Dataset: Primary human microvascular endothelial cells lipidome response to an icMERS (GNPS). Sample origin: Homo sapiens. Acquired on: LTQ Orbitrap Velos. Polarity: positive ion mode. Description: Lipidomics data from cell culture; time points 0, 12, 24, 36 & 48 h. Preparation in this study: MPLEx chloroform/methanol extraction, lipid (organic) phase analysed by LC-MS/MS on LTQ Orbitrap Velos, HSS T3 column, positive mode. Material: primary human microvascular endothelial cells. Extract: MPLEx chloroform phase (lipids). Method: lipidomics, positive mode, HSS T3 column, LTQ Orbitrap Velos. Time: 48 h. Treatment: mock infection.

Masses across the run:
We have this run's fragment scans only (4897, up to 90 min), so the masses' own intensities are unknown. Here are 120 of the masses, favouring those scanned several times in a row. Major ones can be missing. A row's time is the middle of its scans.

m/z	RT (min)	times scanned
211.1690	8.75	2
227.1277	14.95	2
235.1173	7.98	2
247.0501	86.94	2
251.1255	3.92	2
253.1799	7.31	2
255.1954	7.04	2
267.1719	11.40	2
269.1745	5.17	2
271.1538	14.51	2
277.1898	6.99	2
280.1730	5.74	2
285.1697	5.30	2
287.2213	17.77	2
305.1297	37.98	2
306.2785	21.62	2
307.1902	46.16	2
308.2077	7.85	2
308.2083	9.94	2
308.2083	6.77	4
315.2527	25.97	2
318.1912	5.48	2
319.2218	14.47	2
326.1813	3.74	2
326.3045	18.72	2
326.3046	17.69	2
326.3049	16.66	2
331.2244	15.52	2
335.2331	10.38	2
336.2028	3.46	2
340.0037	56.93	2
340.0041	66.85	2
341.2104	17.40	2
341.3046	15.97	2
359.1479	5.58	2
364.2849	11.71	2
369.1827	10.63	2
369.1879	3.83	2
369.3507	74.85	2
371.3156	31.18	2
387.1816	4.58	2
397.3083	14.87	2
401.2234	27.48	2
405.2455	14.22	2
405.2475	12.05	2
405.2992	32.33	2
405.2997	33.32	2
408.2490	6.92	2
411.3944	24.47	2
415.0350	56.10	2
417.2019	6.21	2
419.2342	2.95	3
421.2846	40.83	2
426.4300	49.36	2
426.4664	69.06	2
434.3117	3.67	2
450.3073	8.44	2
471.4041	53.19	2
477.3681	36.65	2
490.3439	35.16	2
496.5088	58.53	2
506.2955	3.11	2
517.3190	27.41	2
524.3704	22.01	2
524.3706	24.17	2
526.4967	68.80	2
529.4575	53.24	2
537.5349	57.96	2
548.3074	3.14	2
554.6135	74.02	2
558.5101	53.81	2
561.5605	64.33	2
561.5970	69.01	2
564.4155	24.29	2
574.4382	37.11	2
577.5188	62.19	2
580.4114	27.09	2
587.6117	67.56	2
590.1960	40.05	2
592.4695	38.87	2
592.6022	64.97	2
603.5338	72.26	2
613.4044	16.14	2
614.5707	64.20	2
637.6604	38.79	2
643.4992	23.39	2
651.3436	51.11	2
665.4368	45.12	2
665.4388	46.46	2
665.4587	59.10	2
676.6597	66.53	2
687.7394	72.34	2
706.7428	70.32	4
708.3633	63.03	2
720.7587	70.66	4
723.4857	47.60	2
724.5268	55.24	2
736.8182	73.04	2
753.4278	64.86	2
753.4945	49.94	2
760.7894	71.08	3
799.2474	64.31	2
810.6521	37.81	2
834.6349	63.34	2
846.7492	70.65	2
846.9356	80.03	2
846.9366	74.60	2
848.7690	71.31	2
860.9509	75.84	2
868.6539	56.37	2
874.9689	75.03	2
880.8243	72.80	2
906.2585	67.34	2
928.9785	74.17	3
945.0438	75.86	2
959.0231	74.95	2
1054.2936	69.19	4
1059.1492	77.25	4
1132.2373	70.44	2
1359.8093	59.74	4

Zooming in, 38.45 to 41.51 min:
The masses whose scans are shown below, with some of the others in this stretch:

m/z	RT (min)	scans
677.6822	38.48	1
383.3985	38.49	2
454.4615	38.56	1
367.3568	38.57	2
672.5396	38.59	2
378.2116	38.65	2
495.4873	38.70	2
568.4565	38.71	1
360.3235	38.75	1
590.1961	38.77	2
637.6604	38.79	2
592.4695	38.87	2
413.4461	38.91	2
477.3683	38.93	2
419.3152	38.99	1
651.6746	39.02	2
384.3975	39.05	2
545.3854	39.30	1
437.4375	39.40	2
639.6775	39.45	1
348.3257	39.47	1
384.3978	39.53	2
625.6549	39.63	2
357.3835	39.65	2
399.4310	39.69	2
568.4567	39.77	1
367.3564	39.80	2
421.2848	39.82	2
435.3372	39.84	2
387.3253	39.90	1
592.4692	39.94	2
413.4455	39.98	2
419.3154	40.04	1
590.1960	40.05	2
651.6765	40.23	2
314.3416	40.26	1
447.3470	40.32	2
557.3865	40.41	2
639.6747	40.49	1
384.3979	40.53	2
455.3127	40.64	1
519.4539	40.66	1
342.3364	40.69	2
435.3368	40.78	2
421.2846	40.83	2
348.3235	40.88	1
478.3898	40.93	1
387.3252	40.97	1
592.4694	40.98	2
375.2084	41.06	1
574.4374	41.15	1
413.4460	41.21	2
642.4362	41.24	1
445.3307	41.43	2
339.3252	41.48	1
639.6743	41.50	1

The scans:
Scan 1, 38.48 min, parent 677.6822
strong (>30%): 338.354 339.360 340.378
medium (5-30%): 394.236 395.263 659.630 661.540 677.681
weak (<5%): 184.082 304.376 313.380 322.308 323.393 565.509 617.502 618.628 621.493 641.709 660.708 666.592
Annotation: Ion formula probably C44H87N2O2+. The selected precursor is its M+2 isotope peak. (p = 0.80)

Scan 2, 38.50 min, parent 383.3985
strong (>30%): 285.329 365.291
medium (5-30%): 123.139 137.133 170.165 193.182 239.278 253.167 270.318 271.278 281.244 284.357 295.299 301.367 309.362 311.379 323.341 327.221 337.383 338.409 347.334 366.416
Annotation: Ion formula C24H51N2O+; adduct and structure open. This scan alone may not settle the call. Much of the strong signal is not assigned to this ion.

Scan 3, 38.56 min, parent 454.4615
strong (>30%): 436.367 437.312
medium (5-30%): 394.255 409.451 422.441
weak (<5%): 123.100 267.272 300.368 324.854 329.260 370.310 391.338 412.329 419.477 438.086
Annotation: Ion formula probably C29H60NO2+. This scan alone may not settle the call. Much of the strong signal is not assigned to this ion.

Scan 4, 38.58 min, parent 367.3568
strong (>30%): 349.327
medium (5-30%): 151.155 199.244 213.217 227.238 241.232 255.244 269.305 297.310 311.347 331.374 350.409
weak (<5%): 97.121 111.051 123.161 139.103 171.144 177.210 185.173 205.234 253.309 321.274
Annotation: Ion formula probably C24H47O2+. Much of the strong signal is not assigned to this ion.

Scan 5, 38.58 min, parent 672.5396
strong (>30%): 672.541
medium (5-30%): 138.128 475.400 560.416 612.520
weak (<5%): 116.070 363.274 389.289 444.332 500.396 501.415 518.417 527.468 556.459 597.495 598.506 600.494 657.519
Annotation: Mass differences fit C2H4O2 to 612.520. Low-mass fragments fit 138.128 C9H16N+, 116.070 C5H10NO2+. Formula candidates: C38H74NO8+, score 0.75. If right, neutral C38H73NO8, [M+H]+. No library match.

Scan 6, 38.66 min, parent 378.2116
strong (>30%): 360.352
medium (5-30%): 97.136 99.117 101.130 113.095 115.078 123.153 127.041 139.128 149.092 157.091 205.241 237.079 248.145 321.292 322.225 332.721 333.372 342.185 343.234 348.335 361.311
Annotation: Low-mass fragments fit 149.092 C5H13N2O3+, 99.117 C7H15+. Formula: undetermined. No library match.

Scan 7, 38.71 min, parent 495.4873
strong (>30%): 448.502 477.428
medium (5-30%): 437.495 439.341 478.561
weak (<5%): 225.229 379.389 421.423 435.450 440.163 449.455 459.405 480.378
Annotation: Ion formula C31H63N2O2+; adduct and structure open. This scan alone may not settle the call. Much of the strong signal is not assigned to this ion.

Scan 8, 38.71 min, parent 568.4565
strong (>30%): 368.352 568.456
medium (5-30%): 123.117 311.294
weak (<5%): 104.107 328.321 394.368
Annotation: Peaks explained: 394.368 C25H48NO2+, 368.352 C23H46NO2+, 311.294 C20H39O2+, 123.117 C9H15+. Likely formula C33H61NO6 ([M+H]+, ion C33H62NO6+). (p = 0.83).
Candidates for C33H61NO6 [M+H]+, with the chance of each:
- 0.21 CCCCCCCCCCCCCCCCCC(=O)OCCN1C(C)(C)CC(OC(=O)CCC(=O)O)CC1(C)C (in silico)
- 0.79 other

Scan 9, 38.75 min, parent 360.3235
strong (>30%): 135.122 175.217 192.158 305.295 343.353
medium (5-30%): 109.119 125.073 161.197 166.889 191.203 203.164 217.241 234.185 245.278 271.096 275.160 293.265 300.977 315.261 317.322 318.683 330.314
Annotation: Ion formula C22H43NNaO+; adduct and structure open. Another ion of the same compound would help confirm this. Much of the strong signal is not assigned to this ion.

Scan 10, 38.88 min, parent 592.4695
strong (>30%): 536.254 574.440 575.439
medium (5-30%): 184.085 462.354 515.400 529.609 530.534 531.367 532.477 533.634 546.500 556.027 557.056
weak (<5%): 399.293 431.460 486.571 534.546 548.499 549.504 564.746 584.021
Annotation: Ion formula C32H67NO6P+; adduct and structure open. This scan alone may not settle the call.

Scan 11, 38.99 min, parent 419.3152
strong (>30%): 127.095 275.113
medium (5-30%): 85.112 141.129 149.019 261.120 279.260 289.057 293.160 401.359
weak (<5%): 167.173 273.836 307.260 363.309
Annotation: Ion formula C26H43O4+; adduct and structure open. This scan alone may not settle the call. Much of the strong signal is not assigned to this ion.

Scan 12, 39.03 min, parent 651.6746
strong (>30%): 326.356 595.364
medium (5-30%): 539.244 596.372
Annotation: Ion formula probably C42H87N2O2+. This scan alone may not settle the call. (p = 0.73)

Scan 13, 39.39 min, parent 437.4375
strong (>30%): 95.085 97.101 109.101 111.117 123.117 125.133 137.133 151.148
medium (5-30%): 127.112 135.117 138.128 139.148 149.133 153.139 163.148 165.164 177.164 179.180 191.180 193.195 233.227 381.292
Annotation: Assigned product ions: 151.148 C11H19+, 123.117 C9H15+, 111.117 C8H15+, 109.101 C8H13+. Likely formula C29H56O2 ([M+H]+, ion C29H57O2+). (p = 0.86)

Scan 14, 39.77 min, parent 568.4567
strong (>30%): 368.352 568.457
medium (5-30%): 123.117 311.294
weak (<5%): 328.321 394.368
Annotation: Assigned ions: 394.368 C25H48NO2+, 368.352 C23H46NO2+, 311.294 C20H39O2+, 123.117 C9H15+. Likely formula C33H61NO6 ([M+H]+, ion C33H62NO6+). (p = 0.83).
Candidates for C33H61NO6 [M+H]+, with the chance of each:
- 0.21 CCCCCCCCCCCCCCCCCC(=O)OCCN1C(C)(C)CC(OC(=O)CCC(=O)O)CC1(C)C (in silico)
- 0.79 other

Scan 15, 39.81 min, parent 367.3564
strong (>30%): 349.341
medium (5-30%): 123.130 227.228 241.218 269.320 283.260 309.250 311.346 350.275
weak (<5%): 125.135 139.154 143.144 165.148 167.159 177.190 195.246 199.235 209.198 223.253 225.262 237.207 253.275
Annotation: Ion formula probably C24H47O2+.

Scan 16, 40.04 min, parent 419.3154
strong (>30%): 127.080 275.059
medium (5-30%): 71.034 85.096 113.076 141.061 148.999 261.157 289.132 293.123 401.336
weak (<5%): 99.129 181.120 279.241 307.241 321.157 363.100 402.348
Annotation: Ion formula probably C26H43O4+. This scan alone may not settle the call. Much of the strong signal is not assigned to this ion.

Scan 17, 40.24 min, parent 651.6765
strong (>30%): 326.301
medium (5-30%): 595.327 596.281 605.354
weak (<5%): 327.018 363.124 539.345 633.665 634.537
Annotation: Ion formula probably C42H87N2O2+. This scan alone may not settle the call. Much of the strong signal is not assigned to this ion.

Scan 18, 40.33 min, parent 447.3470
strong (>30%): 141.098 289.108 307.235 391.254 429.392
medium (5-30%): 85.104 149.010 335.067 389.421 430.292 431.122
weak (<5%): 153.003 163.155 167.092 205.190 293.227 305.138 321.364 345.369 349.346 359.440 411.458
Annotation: Ion formula probably C28H47O4+. Much of the strong signal is not assigned to this ion.

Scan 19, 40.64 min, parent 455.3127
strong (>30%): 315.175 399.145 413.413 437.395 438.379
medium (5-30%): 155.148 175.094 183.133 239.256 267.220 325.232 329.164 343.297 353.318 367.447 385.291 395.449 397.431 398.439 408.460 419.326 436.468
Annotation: Ion formula probably C27H44NaO4+. Another ion of the same compound would help confirm this.

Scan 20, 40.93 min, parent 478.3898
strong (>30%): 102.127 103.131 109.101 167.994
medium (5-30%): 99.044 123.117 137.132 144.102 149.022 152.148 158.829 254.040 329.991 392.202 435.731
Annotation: Assigned ions: 109.101 C8H13+, 102.127 C6H16N+. Ion formula probably C29H52NO4+. (p = 0.70)

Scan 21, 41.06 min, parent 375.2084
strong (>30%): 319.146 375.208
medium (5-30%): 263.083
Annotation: Mass differences fit C4H8 to 319.146. Formula candidates: C23H32ClO2+, score 0.26. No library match.

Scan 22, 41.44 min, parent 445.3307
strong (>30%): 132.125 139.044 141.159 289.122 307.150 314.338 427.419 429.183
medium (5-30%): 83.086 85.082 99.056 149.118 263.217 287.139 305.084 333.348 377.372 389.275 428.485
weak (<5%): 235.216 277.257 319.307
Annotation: Low-mass fragments fit 149.118 C7H17O3+, 99.056 C4H7N2O+, 83.086 C6H11+. Formula: undetermined. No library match.

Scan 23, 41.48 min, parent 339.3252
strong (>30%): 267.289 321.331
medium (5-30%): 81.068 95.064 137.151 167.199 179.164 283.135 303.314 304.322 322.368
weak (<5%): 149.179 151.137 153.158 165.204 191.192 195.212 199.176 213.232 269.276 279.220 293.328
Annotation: Ion formula probably C22H43O2+. Much of the strong signal is not assigned to this ion.

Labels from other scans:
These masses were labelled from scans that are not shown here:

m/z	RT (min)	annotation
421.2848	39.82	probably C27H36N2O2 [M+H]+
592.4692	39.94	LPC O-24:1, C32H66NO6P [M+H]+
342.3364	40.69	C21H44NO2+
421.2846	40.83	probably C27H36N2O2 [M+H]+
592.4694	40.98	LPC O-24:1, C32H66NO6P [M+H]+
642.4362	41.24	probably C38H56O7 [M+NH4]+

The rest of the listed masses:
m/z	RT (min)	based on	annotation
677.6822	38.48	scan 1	perhaps an isotope peak of C44H87N2O2+
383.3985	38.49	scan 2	probably C24H51N2O+ (the spectrum may be mixed)
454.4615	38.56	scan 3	tentatively C29H60NO2+ (the spectrum may be mixed)
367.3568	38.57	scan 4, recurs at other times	tentatively C24H47O2+ (the spectrum may be mixed) (perhaps background, or a peak's tail)
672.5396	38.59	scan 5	not assigned
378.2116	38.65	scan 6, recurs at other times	not assigned (perhaps background, or a peak's tail)
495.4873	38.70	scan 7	probably C31H63N2O2+ (the spectrum may be mixed)
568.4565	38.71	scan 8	probably C33H61NO6 [M+H]+
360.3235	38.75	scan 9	probably C22H43NNaO+ (the spectrum may be mixed)
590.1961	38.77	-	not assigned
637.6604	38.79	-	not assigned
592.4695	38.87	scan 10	probably C32H67NO6P+
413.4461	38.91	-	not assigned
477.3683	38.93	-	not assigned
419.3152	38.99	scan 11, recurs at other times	probably C26H43O4+ (the spectrum may be mixed) (perhaps background, or a peak's tail)
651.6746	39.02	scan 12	tentatively C42H87N2O2+
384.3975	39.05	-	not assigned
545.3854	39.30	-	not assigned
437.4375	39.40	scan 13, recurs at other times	probably C29H56O2 [M+H]+ (perhaps background, or a peak's tail)
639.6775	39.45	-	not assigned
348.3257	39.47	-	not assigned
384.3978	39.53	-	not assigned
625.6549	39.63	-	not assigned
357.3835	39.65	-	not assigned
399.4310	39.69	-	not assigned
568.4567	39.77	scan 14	probably C33H61NO6 [M+H]+
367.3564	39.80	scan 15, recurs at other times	tentatively C24H47O2+ (perhaps background, or a peak's tail)
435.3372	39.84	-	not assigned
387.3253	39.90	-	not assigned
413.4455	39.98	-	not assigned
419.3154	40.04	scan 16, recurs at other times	tentatively C26H43O4+ (the spectrum may be mixed) (perhaps background, or a peak's tail)
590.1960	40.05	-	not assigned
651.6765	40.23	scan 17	tentatively C42H87N2O2+ (the spectrum may be mixed)
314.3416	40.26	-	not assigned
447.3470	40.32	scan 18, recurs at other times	tentatively C28H47O4+ (the spectrum may be mixed) (perhaps background, or a peak's tail)
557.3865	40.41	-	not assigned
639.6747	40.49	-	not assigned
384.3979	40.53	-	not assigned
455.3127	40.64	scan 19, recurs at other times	tentatively C27H44NaO4+ (perhaps background, or a peak's tail)
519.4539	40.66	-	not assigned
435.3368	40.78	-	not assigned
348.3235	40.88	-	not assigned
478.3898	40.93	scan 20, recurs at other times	tentatively C29H52NO4+ (perhaps background, or a peak's tail)
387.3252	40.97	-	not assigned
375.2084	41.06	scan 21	not assigned
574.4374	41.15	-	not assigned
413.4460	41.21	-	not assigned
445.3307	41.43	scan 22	not assigned
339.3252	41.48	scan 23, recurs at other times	tentatively C22H43O2+ (the spectrum may be mixed) (perhaps background, or a peak's tail)
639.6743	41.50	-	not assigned